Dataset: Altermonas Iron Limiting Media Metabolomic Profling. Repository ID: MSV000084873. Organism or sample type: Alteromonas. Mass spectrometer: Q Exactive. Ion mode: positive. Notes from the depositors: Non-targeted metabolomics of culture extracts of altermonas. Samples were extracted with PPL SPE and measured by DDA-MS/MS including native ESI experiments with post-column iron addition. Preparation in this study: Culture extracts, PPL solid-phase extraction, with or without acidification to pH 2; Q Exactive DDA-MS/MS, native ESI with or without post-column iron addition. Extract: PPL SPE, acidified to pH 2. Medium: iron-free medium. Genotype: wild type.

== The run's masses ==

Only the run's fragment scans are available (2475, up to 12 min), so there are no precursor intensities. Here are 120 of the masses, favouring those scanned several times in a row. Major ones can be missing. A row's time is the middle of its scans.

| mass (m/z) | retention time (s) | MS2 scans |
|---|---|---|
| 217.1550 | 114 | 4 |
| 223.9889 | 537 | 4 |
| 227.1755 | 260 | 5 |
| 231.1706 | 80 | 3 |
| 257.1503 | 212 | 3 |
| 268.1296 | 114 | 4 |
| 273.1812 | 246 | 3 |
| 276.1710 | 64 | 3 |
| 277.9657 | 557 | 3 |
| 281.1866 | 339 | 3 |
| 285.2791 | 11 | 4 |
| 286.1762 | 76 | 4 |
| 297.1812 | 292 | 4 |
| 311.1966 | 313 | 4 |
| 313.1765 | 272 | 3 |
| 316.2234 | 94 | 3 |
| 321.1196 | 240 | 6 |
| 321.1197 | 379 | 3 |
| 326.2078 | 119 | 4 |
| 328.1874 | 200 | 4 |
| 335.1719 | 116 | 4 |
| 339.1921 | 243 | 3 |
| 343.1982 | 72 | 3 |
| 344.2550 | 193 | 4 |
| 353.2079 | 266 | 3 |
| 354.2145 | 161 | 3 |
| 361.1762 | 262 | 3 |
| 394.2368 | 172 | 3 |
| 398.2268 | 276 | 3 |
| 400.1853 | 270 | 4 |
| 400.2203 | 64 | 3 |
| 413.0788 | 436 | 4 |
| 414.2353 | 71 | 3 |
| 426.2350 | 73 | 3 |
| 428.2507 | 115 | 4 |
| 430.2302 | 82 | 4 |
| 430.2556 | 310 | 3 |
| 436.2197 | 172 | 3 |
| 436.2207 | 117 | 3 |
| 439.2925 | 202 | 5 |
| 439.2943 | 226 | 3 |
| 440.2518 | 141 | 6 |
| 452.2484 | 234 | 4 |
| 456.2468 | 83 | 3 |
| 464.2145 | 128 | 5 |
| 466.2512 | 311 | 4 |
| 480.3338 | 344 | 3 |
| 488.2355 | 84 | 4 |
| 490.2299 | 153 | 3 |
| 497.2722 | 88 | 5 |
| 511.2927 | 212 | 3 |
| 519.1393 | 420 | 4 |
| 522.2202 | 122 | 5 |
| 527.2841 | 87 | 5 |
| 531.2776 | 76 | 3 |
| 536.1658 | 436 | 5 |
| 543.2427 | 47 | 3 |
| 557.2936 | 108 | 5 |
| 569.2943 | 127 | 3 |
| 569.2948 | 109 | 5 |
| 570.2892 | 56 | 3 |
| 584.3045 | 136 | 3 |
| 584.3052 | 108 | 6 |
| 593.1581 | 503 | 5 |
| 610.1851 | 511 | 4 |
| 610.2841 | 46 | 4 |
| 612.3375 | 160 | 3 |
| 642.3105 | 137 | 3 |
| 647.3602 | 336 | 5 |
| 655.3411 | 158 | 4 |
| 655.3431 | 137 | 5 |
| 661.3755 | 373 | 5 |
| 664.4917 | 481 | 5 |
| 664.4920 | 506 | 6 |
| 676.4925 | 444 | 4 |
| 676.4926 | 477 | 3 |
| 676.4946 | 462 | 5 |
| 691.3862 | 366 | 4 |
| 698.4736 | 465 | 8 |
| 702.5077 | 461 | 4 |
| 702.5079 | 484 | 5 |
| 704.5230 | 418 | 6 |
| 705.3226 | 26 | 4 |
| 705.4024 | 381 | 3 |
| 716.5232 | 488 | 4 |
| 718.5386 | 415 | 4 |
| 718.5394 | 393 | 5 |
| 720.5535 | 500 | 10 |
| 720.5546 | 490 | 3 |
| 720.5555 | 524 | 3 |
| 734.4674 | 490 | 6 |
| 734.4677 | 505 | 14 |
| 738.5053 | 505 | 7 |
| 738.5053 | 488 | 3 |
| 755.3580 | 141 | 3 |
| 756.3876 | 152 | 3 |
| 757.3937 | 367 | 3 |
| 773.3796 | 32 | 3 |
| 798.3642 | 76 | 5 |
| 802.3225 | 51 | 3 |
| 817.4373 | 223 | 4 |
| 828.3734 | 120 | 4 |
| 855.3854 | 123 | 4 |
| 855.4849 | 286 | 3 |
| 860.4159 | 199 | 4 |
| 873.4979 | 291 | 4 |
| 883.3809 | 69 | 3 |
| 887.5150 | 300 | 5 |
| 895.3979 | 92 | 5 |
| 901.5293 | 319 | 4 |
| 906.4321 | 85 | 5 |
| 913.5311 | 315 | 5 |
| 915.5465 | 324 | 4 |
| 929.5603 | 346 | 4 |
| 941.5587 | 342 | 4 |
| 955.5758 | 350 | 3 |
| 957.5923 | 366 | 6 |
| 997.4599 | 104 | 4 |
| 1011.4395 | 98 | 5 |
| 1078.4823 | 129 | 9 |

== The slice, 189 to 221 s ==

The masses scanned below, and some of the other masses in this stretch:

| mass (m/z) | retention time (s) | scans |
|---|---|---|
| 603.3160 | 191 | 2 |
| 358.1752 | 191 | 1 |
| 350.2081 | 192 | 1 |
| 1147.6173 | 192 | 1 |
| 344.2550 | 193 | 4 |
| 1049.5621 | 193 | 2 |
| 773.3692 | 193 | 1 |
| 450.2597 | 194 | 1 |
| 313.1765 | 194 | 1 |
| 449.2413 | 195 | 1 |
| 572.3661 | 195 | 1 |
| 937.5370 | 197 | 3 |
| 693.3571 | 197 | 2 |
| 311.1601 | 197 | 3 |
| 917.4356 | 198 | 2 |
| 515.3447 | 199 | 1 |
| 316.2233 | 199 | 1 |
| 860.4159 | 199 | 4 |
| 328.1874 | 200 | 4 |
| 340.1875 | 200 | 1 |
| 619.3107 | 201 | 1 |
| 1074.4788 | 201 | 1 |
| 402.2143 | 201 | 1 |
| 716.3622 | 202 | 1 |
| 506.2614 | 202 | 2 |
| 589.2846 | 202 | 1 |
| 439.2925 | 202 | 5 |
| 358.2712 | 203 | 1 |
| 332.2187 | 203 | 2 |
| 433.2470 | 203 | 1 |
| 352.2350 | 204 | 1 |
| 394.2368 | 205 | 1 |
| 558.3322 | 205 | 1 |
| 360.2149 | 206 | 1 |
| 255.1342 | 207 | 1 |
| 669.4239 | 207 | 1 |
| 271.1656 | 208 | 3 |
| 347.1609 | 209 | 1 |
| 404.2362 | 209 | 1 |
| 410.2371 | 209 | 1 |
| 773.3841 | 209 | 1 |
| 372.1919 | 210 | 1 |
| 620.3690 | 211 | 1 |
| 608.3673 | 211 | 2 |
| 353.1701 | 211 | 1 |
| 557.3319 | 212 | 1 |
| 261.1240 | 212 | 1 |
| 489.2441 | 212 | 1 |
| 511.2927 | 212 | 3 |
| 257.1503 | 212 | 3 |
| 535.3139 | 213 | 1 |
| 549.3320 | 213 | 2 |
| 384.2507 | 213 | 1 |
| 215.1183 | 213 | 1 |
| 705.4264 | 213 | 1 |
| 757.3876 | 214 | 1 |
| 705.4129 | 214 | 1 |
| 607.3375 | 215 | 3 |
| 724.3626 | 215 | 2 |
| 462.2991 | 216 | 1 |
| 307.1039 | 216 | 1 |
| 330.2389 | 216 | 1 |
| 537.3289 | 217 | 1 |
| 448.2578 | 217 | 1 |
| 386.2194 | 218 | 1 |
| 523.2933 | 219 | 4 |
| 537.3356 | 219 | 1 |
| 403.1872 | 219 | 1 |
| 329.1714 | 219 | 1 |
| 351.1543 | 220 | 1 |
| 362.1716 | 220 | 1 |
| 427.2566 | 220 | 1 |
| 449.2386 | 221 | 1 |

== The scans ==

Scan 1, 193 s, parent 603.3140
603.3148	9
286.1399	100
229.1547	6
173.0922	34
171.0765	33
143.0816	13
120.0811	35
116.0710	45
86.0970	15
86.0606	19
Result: Ion C29H43N6O8+, likely [M+H]+ of C29H42N6O8; structure open.
Annotated peaks:
  86.0606 C4H8NO+
  86.0970 C5H12N+
  116.0710 C5H10NO2+
  120.0811 C8H10N+
  143.0816 C6H11N2O2+
  171.0765 C7H11N2O3+
  173.0922 C7H13N2O3+
  229.1547 C11H21N2O3+
  286.1399 C12H20N3O5+
  603.3148 C29H43N6O8+ (precursor)

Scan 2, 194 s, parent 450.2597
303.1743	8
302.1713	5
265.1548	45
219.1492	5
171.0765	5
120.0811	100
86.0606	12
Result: Low-mass fragments fit 171.0765 C7H11N2O3+, 120.0811 C8H10N+, 86.0606 C4H8NO+. Commonly read as 120.0811 (phenylalanine immonium), though other structures fit. Ranked ion formulas (unconfirmed): C23H36N3O6+, score 0.27. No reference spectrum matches.

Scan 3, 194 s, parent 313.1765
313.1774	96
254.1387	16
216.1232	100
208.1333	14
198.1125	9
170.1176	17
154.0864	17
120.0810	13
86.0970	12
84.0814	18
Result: C15H25N2O5+ fits the precursor's mass; [M+H]+ of C15H24N2O5. Structure not assigned.
Annotated peaks:
  84.0814 C5H10N+
  86.0970 C5H12N+
  120.0810 C8H10N+
  154.0864 C8H12NO2+
  170.1176 C9H16NO2+
  198.1125 C10H16NO3+
  208.1333 C12H18NO2+
  216.1232 C10H18NO4+ loss of C5H7NO
  254.1387 C13H20NO4+ loss of C2H5NO
  313.1774 C15H25N2O5+ (precursor)

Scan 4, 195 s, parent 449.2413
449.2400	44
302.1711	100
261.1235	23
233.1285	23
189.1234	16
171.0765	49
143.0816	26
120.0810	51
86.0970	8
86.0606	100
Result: Ion C22H33N4O6+, likely [M+H]+ of C22H32N4O6; structure open. Class: Carboxylic acids and derivatives.
Annotated peaks:
  86.0606 C4H8NO+
  86.0970 C5H12N+
  120.0810 C8H10N+
  143.0816 C6H11N2O2+
  171.0765 C7H11N2O3+
  189.1234 C8H17N2O3+
  233.1285 C13H17N2O2+
  261.1235 C14H17N2O3+
  302.1711 C13H24N3O5+
  449.2400 C22H33N4O6+ (precursor)

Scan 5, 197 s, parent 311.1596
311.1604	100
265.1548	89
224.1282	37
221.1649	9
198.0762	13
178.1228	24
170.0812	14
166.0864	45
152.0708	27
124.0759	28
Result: Ion C15H23N2O5+, likely [M+H]+ of C15H22N2O5; structure open.
Annotated peaks:
  124.0759 C7H10NO+
  152.0708 C8H10NO2+
  166.0864 C9H12NO2+
  170.0812 C8H12NO3+
  178.1228 C11H16NO+
  198.0762 C9H12NO4+
  221.1649 C13H21N2O+ loss of C2H2O4
  224.1282 C12H18NO3+ loss of C3H5NO2
  265.1548 C14H21N2O3+ loss of CH2O2
  311.1604 C15H23N2O5+ (precursor)

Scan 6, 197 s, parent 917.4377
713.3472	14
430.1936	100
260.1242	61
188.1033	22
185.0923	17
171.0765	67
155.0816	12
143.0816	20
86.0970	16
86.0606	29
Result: Low-mass fragments fit 171.0765 C7H11N2O3+, 143.0816 C6H11N2O2+, 86.0970 C5H12N+, 86.0606 C4H8NO+. Commonly read as 86.0970 (leucine or isoleucine immonium), though other structures fit. No formula scored well. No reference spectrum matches.

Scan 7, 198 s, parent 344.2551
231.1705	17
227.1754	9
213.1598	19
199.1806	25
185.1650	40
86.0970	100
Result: [M+H]+ of C17H33N3O4; a weak lead is Val-Leu-Ile, CCC(C)C(NC(=O)C(CC(C)C)NC(=O)C(N)C(C)C)C(=O)O or something close to it. Class: Polypeptides.
Annotated peaks:
  86.0970 C5H12N+
  185.1650 C10H21N2O+
  199.1806 C11H23N2O+
  213.1598 C11H21N2O2+
  227.1754 C12H23N2O2+
  231.1705 C11H23N2O3+

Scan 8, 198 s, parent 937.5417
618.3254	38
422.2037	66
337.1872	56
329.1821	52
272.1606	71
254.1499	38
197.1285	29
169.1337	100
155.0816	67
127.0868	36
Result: Low-mass fragments fit 155.0816 C7H11N2O2+, 127.0868 C6H11N2O+. No formula scored well. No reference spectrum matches.

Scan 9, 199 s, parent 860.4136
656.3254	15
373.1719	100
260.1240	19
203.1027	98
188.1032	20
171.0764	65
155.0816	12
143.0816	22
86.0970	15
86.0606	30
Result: Ion C39H58N9O13+, likely [M+H]+ of C39H57N9O13; structure open. Class: Polypeptides.
Annotated peaks:
  86.0606 C4H8NO+
  86.0970 C5H12N+
  143.0816 C6H11N2O2+
  155.0816 C7H11N2O2+
  171.0764 C7H11N2O3+
  188.1032 C7H14N3O3+
  203.1027 C8H15N2O4+
  260.1240 C10H18N3O5+

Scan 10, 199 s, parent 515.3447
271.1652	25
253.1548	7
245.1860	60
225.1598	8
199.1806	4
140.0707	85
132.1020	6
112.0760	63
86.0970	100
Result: Ion formula probably C25H47N4O7+.
Annotated peaks:
  86.0970 C5H12N+
  112.0760 C6H10NO+
  132.1020 C6H14NO2+
  140.0707 C7H10NO2+
  199.1806 C11H23N2O+
  225.1598 C12H21N2O2+
  245.1860 C12H25N2O3+
  253.1548 C13H21N2O3+
  271.1652 C13H23N2O4+

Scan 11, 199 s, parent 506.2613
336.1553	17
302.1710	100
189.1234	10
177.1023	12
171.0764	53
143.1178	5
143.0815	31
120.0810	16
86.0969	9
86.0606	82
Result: Ion C24H36N5O7+, likely [M+H]+ of C24H35N5O7; structure open.
Structure candidates for C24H35N5O7 [M+H]+, most likely first:
  CC(C)CC(NC(=O)CN)C(=O)N1CC(O)CC1C(=O)NCC(=O)NC(Cc1ccccc1)C(=O)O (in silico) 0.07
  CCC(C)C(NC(=O)CN)C(=O)N1CC(O)CC1C(=O)NCC(=O)NC(Cc1ccccc1)C(=O)O (in silico) 0.03
  something else 0.90
Annotated peaks:
  86.0606 C4H8NO+
  86.0969 C5H12N+
  120.0810 C8H10N+
  143.0815 C6H11N2O2+
  143.1178 C7H15N2O+
  171.0764 C7H11N2O3+
  177.1023 C10H13N2O+
  189.1234 C8H17N2O3+
  302.1710 C13H24N3O5+
  336.1553 C16H22N3O5+

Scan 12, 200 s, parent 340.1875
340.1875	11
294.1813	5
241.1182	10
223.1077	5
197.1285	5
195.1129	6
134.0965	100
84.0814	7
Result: Formula only (level 4): C16H25N3O5, [M+H]+.
Annotated peaks:
  84.0814 C5H10N+
  134.0965 C9H12N+
  195.1129 C10H15N2O2+
  197.1285 C10H17N2O2+
  223.1077 C11H15N2O3+
  241.1182 C11H17N2O4+ loss of C5H9NO
  294.1813 C15H24N3O3+ loss of CH2O2
  340.1875 C16H26N3O5+ (precursor)

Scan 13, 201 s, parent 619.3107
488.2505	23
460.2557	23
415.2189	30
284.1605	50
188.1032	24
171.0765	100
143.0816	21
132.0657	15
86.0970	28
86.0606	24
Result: Ion C29H43N6O9+, likely [M+H]+ of C29H42N6O9; structure open. Class: Carboxylic acids and derivatives.
Structure candidates for C29H42N6O9 [M+H]+, most likely first:
  CC(C)CC(NC(=O)CNC(=O)C1CC(O)CN1C(=O)C(Cc1ccccc1)NC(=O)CN)C(=O)N1CC(O)CC1C(=O)O (in silico) 0.12
  CCC(C)C(NC(=O)CNC(=O)C1CC(O)CN1C(=O)C(Cc1ccccc1)NC(=O)CN)C(=O)N1CC(O)CC1C(=O)O (in silico) 0.03
  something else 0.85
Annotated peaks:
  86.0606 C4H8NO+
  86.0970 C5H12N+
  132.0657 C5H10NO3+
  143.0816 C6H11N2O2+
  171.0765 C7H11N2O3+
  188.1032 C7H14N3O3+
  284.1605 C13H22N3O4+
  415.2189 C18H31N4O7+
  488.2505 C24H34N5O6+

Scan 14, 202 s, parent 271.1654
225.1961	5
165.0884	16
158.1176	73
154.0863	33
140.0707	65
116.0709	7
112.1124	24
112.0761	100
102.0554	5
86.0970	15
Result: Ion formula C13H23N2O4+; adduct and structure open.
Annotated peaks:
  86.0970 C5H12N+
  102.0554 C4H8NO2+
  112.0761 C6H10NO+
  112.1124 C7H14N+
  116.0709 C5H10NO2+
  140.0707 C7H10NO2+
  154.0863 C8H12NO2+
  158.1176 C8H16NO2+

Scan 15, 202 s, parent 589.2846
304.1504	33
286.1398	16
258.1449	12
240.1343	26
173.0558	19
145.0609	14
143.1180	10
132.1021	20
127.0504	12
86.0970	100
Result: Ion C24H41N6O11+, likely [M+H]+ of C24H40N6O11; structure open.
Annotated peaks:
  86.0970 C5H12N+
  127.0504 C5H7N2O2+
  132.1021 C6H14NO2+
  143.1180 C7H15N2O+
  145.0609 C5H9N2O3+
  173.0558 C6H9N2O4+
  240.1343 C11H18N3O3+
  258.1449 C11H20N3O4+
  286.1398 C12H20N3O5+
  304.1504 C12H22N3O6+

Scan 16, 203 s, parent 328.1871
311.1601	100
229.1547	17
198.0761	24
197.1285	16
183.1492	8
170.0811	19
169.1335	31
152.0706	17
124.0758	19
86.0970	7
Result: Elutes with scan 5, and the two masses fit one molecule, C15H22N2O5, as [M+H]+ there and [M+NH4]+ here. That would make the ion C15H26N3O5+.
Annotated peaks:
  86.0970 C5H12N+
  124.0758 C7H10NO+
  152.0706 C8H10NO2+
  169.1335 C9H17N2O+
  170.0811 C8H12NO3+
  183.1492 C10H19N2O+
  197.1285 C10H17N2O2+
  198.0761 C9H12NO4+
  229.1547 C11H21N2O3+ loss of C4H5NO2
  311.1601 C15H23N2O5+ loss of NH3

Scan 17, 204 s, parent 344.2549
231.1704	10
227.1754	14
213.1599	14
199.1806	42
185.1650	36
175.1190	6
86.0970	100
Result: [M+H]+ of C17H33N3O4; a weak lead is Val-Leu-Ile, CCC(C)C(NC(=O)C(CC(C)C)NC(=O)C(N)C(C)C)C(=O)O or something close to it. Class: Polypeptides.
Annotated peaks:
  86.0970 C5H12N+
  185.1650 C10H21N2O+
  199.1806 C11H23N2O+
  213.1599 C11H21N2O2+
  227.1754 C12H23N2O2+
  231.1704 C11H23N2O3+

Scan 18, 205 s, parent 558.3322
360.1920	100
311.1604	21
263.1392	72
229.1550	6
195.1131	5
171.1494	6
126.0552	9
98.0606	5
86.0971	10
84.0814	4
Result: [M+H]+ of C29H43N5O6; a weak lead is CC(C)C(N)C(=O)NC(C(=O)N1CCCC1C(=O)N1CCCC1C(=O)NC(Cc1ccccc1)C(=O)O)C(C)C or something close to it. A better scan would help confirm this.
Annotated peaks:
  84.0814 C5H10N+
  86.0971 C5H12N+
  98.0606 C5H8NO+
  126.0552 C6H8NO2+
  171.1494 C9H19N2O+
  195.1131 C10H15N2O2+
  229.1550 C11H21N2O3+
  263.1392 C14H19N2O3+
  311.1604 C15H23N2O5+
  360.1920 C19H26N3O4+

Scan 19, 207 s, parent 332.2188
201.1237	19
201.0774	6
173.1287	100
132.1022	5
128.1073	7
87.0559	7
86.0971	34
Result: Ion C15H30N3O5+, likely [M+H]+ of C15H29N3O5; structure open. Class: Carboxylic acids and derivatives.
Structure candidates for C15H29N3O5 [M+H]+, most likely first:
  Ser-Ile-Ile, CCC(C)C(NC(=O)C(NC(=O)C(N)CO)C(C)CC)C(=O)O 0.16
  Ser-Ile-Leu, CCC(C)C(NC(=O)C(N)CO)C(=O)NC(CC(C)C)C(=O)O 0.10
  Ser-Leu-Leu, CC(C)CC(NC(=O)C(CC(C)C)NC(=O)C(N)CO)C(=O)O 0.04
  Ser-Leu-Ile, CCC(C)C(NC(=O)C(CC(C)C)NC(=O)C(N)CO)C(=O)O 0.04
  something else 0.66
Annotated peaks:
  86.0971 C5H12N+
  87.0559 C3H7N2O+
  128.1073 C7H14NO+
  132.1022 C6H14NO2+
  173.1287 C8H17N2O2+
  201.1237 C9H17N2O3+

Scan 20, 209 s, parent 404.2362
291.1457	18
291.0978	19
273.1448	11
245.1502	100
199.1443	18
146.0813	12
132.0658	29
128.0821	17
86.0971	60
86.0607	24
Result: Low-mass fragments fit 146.0813 C6H12NO3+, 132.0658 C5H10NO3+, 128.0821 C5H10N3O+, 86.0971 C5H12N+, 86.0607 C4H8NO+. No formula scored well. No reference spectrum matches.

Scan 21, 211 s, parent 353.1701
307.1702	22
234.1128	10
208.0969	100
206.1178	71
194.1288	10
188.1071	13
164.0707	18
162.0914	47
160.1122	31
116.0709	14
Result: Ion formula probably C17H25N2O6+.
Annotated peaks:
  116.0709 C5H10NO2+
  160.1122 C11H14N+
  162.0914 C10H12NO+
  164.0707 C9H10NO2+
  188.1071 C12H14NO+
  206.1178 C12H16NO2+
  208.0969 C11H14NO3+
  234.1128 C13H16NO3+

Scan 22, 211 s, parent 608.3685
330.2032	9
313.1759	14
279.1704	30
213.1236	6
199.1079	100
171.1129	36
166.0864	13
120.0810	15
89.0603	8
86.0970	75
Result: Low-mass fragments fit 120.0810 C8H10N+, 89.0603 C4H9O2+, 86.0970 C5H12N+. Commonly read as 86.0970 (leucine or isoleucine immonium), though other structures fit. No formula scored well. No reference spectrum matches.

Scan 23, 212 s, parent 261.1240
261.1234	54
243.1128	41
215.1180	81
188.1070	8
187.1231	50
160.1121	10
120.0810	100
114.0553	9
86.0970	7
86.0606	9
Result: Likely cyclo(-L-Phe-D-6-Hyp), O=C1C(Cc2ccccc2)N=C(O)C2(O)CCCN12 or a close isomer (C14H16N2O3, [M+H]+). Class: Carboxylic acids and derivatives.
Annotated peaks:
  86.0606 C4H8NO+
  86.0970 C5H12N+
  114.0553 C5H8NO2+
  120.0810 C8H10N+
  160.1121 C11H14N+
  187.1231 C12H15N2+ loss of C2H2O3
  188.1070 C12H14NO+ loss of C2H3NO2
  215.1180 C13H15N2O+ loss of CH2O2
  243.1128 C14H15N2O2+ loss of H2O
  261.1234 C14H17N2O3+ (precursor)

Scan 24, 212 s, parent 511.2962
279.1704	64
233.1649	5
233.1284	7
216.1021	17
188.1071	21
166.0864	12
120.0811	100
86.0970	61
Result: Low-mass fragments fit 120.0811 C8H10N+, 86.0970 C5H12N+. Commonly read as 120.0811 (phenylalanine immonium), 86.0970 (leucine or isoleucine immonium), though other structures fit. Ranked ion formulas (unconfirmed): C33H39N2O3+, score 0.39; C25H43N4O5S+, score 0.10. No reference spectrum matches.

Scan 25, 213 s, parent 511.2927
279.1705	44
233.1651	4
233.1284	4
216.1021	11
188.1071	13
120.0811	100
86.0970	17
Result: Ion formula probably C28H39N4O5+.
Annotated peaks:
  86.0970 C5H12N+
  120.0811 C8H10N+
  188.1071 C12H14NO+
  216.1021 C13H14NO2+
  233.1284 C13H17N2O2+
  233.1651 C14H21N2O+
  279.1705 C15H23N2O3+

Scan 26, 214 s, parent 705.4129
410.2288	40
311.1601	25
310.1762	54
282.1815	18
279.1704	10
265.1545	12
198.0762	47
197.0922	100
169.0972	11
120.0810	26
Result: Low-mass fragments fit 120.0810 C8H10N+. Commonly read as 120.0810 (phenylalanine immonium), though other structures fit. No formula scored well. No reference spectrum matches.

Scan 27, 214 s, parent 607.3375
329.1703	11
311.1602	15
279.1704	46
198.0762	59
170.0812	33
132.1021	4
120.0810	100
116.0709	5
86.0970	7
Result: Low-mass fragments fit 120.0810 C8H10N+, 116.0709 C5H10NO2+, 86.0970 C5H12N+. Commonly read as 120.0810 (phenylalanine immonium), though other structures fit. No formula scored well. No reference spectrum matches.

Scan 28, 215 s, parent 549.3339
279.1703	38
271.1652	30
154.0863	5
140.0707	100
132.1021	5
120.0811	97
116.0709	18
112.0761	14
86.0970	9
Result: Low-mass fragments fit 140.0707 C7H10NO2+, 120.0811 C8H10N+, 116.0709 C5H10NO2+, 112.0761 C6H10NO+, 86.0970 C5H12N+. Commonly read as 120.0811 (phenylalanine immonium), though other structures fit. Ranked ion formulas (unconfirmed): C33H45N2O5+, score 0.20. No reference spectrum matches.

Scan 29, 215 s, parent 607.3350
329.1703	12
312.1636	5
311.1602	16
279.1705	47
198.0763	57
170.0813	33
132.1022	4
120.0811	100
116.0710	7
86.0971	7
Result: Low-mass fragments fit 120.0811 C8H10N+, 116.0710 C5H10NO2+, 86.0971 C5H12N+. Commonly read as 120.0811 (phenylalanine immonium), though other structures fit. No formula scored well. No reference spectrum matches.

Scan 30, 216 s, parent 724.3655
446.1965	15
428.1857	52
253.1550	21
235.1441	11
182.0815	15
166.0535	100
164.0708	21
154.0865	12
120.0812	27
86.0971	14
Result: Low-mass fragments fit 154.0865 C8H12NO2+, 120.0812 C8H10N+, 86.0971 C5H12N+. Commonly read as 120.0812 (phenylalanine immonium), though other structures fit. No formula scored well. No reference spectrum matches.

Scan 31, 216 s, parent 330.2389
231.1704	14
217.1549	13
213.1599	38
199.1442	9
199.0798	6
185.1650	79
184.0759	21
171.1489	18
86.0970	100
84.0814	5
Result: [M+H]+ of C16H31N3O4; a weak lead is Ile-Val-Val, CCC(C)C(N)C(=O)NC(C(=O)NC(C(=O)O)C(C)C)C(C)C or something close to it. Class: Polypeptides.
Structure candidates for C16H31N3O4 [M+H]+, most likely first:
  Ile-Val-Val, CCC(C)C(N)C(=O)NC(C(=O)NC(C(=O)O)C(C)C)C(C)C 0.11
  Leu-Val-Val, CC(C)CC(N)C(=O)NC(C(=O)NC(C(=O)O)C(C)C)C(C)C 0.11
  Val-Leu-Val, CC(C)CC(NC(=O)C(N)C(C)C)C(=O)NC(C(=O)O)C(C)C 0.03
  something else 0.75
Annotated peaks:
  84.0814 C5H10N+
  86.0970 C5H12N+
  171.1489 C9H19N2O+
  185.1650 C10H21N2O+
  199.1442 C10H19N2O2+
  213.1599 C11H21N2O2+
  217.1549 C10H21N2O3+
  231.1704 C11H23N2O3+ loss of C5H9NO

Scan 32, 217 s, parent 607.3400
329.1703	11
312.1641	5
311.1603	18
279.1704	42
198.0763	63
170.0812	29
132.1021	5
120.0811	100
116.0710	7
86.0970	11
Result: Low-mass fragments fit 120.0811 C8H10N+, 116.0710 C5H10NO2+, 86.0970 C5H12N+. Commonly read as 120.0811 (phenylalanine immonium), though other structures fit. No formula scored well. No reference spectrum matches.

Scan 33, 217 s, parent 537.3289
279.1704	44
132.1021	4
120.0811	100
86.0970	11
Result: Low-mass fragments fit 120.0811 C8H10N+, 86.0970 C5H12N+. Commonly read as 120.0811 (phenylalanine immonium), though other structures fit. Ranked ion formulas (unconfirmed): C27H45N4O7+, score 0.19. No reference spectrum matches.

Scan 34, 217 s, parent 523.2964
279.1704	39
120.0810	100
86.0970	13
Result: Low-mass fragments fit 120.0810 C8H10N+, 86.0970 C5H12N+. Commonly read as 120.0810 (phenylalanine immonium), though other structures fit. Ranked ion formulas (unconfirmed): C34H39N2O3+, score 0.19. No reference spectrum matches.

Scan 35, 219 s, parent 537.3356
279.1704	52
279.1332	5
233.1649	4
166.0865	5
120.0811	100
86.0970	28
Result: Low-mass fragments fit 120.0811 C8H10N+, 86.0970 C5H12N+. Commonly read as 120.0811 (phenylalanine immonium), 86.0970 (leucine or isoleucine immonium), though other structures fit. No formula scored well. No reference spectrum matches.

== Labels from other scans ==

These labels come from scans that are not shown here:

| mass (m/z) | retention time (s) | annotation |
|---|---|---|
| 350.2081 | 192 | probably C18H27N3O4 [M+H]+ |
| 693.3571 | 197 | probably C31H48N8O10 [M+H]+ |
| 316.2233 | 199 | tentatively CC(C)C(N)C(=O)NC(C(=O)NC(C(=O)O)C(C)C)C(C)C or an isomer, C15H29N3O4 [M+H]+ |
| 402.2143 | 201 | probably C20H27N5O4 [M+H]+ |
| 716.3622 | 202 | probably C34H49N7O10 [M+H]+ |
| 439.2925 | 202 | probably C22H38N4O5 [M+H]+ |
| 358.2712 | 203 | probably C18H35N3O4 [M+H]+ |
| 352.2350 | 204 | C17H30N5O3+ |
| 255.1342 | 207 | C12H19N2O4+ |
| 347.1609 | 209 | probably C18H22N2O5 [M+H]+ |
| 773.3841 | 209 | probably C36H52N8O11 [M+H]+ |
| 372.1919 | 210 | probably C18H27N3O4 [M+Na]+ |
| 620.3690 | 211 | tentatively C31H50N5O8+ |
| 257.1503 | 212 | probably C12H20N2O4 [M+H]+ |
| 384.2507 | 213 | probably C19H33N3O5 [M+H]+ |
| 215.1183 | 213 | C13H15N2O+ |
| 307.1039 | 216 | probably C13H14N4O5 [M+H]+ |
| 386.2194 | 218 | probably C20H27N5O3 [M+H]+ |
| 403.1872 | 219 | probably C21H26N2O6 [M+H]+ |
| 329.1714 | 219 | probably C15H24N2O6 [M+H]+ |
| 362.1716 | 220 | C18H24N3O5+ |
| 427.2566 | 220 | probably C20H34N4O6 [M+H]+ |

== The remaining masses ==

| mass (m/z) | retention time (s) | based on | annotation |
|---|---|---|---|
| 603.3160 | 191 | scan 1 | probably C29H42N6O8 [M+H]+ |
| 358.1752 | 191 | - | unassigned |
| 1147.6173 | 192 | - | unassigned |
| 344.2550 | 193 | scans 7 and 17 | tentatively Val-Leu-Ile or an isomer, C17H33N3O4 [M+H]+ |
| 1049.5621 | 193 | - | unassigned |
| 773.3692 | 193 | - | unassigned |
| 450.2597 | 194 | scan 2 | unassigned |
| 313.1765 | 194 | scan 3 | probably C15H24N2O5 [M+H]+ |
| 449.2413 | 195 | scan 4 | probably C22H32N4O6 [M+H]+ |
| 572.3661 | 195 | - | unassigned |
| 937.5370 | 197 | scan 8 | unassigned |
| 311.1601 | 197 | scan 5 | probably C15H22N2O5 [M+H]+ |
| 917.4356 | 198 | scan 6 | unassigned |
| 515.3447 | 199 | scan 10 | tentatively C25H47N4O7+ |
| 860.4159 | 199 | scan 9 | probably C39H57N9O13 [M+H]+ |
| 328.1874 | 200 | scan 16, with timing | probably [M+NH4]+ of the molecule that gives 311.1601 (C15H22N2O5) |
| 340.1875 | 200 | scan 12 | probably C16H25N3O5 [M+H]+ |
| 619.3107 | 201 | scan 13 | probably C29H42N6O9 [M+H]+ |
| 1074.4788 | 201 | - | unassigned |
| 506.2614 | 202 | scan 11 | probably C24H35N5O7 [M+H]+ |
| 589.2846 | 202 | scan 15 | probably C24H40N6O11 [M+H]+ |
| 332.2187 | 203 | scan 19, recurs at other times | probably C15H29N3O5 [M+H]+ (perhaps background, or a peak's tail) |
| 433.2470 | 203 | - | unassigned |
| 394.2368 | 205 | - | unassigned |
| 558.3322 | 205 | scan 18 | tentatively CC(C)C(N)C(=O)NC(C(=O)N1CCCC1C(=O)N1CCCC1C(=O)NC(Cc1ccccc1)C(=O)O)C(C)C or an isomer, C29H43N5O6 [M+H]+ |
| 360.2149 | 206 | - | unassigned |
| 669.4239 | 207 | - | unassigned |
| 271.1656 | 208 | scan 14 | C13H23N2O4+ |
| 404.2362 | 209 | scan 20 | unassigned |
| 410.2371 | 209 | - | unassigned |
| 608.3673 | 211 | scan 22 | unassigned |
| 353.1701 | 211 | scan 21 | tentatively C17H25N2O6+ |
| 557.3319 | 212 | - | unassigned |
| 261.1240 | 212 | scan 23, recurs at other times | likely cyclo(-L-Phe-D-6-Hyp) or an isomer, C14H16N2O3 [M+H]+ (perhaps background, or a peak's tail) |
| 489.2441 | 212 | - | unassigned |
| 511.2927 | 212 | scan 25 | tentatively C28H39N4O5+ |
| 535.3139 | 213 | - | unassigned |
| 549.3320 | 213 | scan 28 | unassigned |
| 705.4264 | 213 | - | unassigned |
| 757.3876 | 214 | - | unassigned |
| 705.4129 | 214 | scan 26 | unassigned |
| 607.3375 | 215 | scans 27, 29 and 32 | unassigned |
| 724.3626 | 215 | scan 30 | unassigned |
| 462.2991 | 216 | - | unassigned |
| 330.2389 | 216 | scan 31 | tentatively Ile-Val-Val or an isomer, C16H31N3O4 [M+H]+ |
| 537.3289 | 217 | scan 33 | unassigned |
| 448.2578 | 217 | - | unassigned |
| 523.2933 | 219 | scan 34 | unassigned |
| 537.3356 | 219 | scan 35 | unassigned |
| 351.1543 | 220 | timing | probably [M+Na]+ of the molecule that gives 329.1714 (C15H24N2O6) |
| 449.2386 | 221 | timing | probably [M+Na]+ of the molecule that gives 427.2566 (C20H34N4O6) |

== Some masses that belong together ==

- At 197 s, 2 masses probably come from one molecule, C15H22N2O5: 311.1601 [M+H]+ and 328.1874 [M+NH4]+.
- At 219 s, 2 masses probably come from one molecule, C15H24N2O6: 329.1714 [M+H]+ and 351.1543 [M+Na]+.
- At 220 s, 2 masses probably come from one molecule, C20H34N4O6: 427.2566 [M+H]+ and 449.2386 [M+Na]+.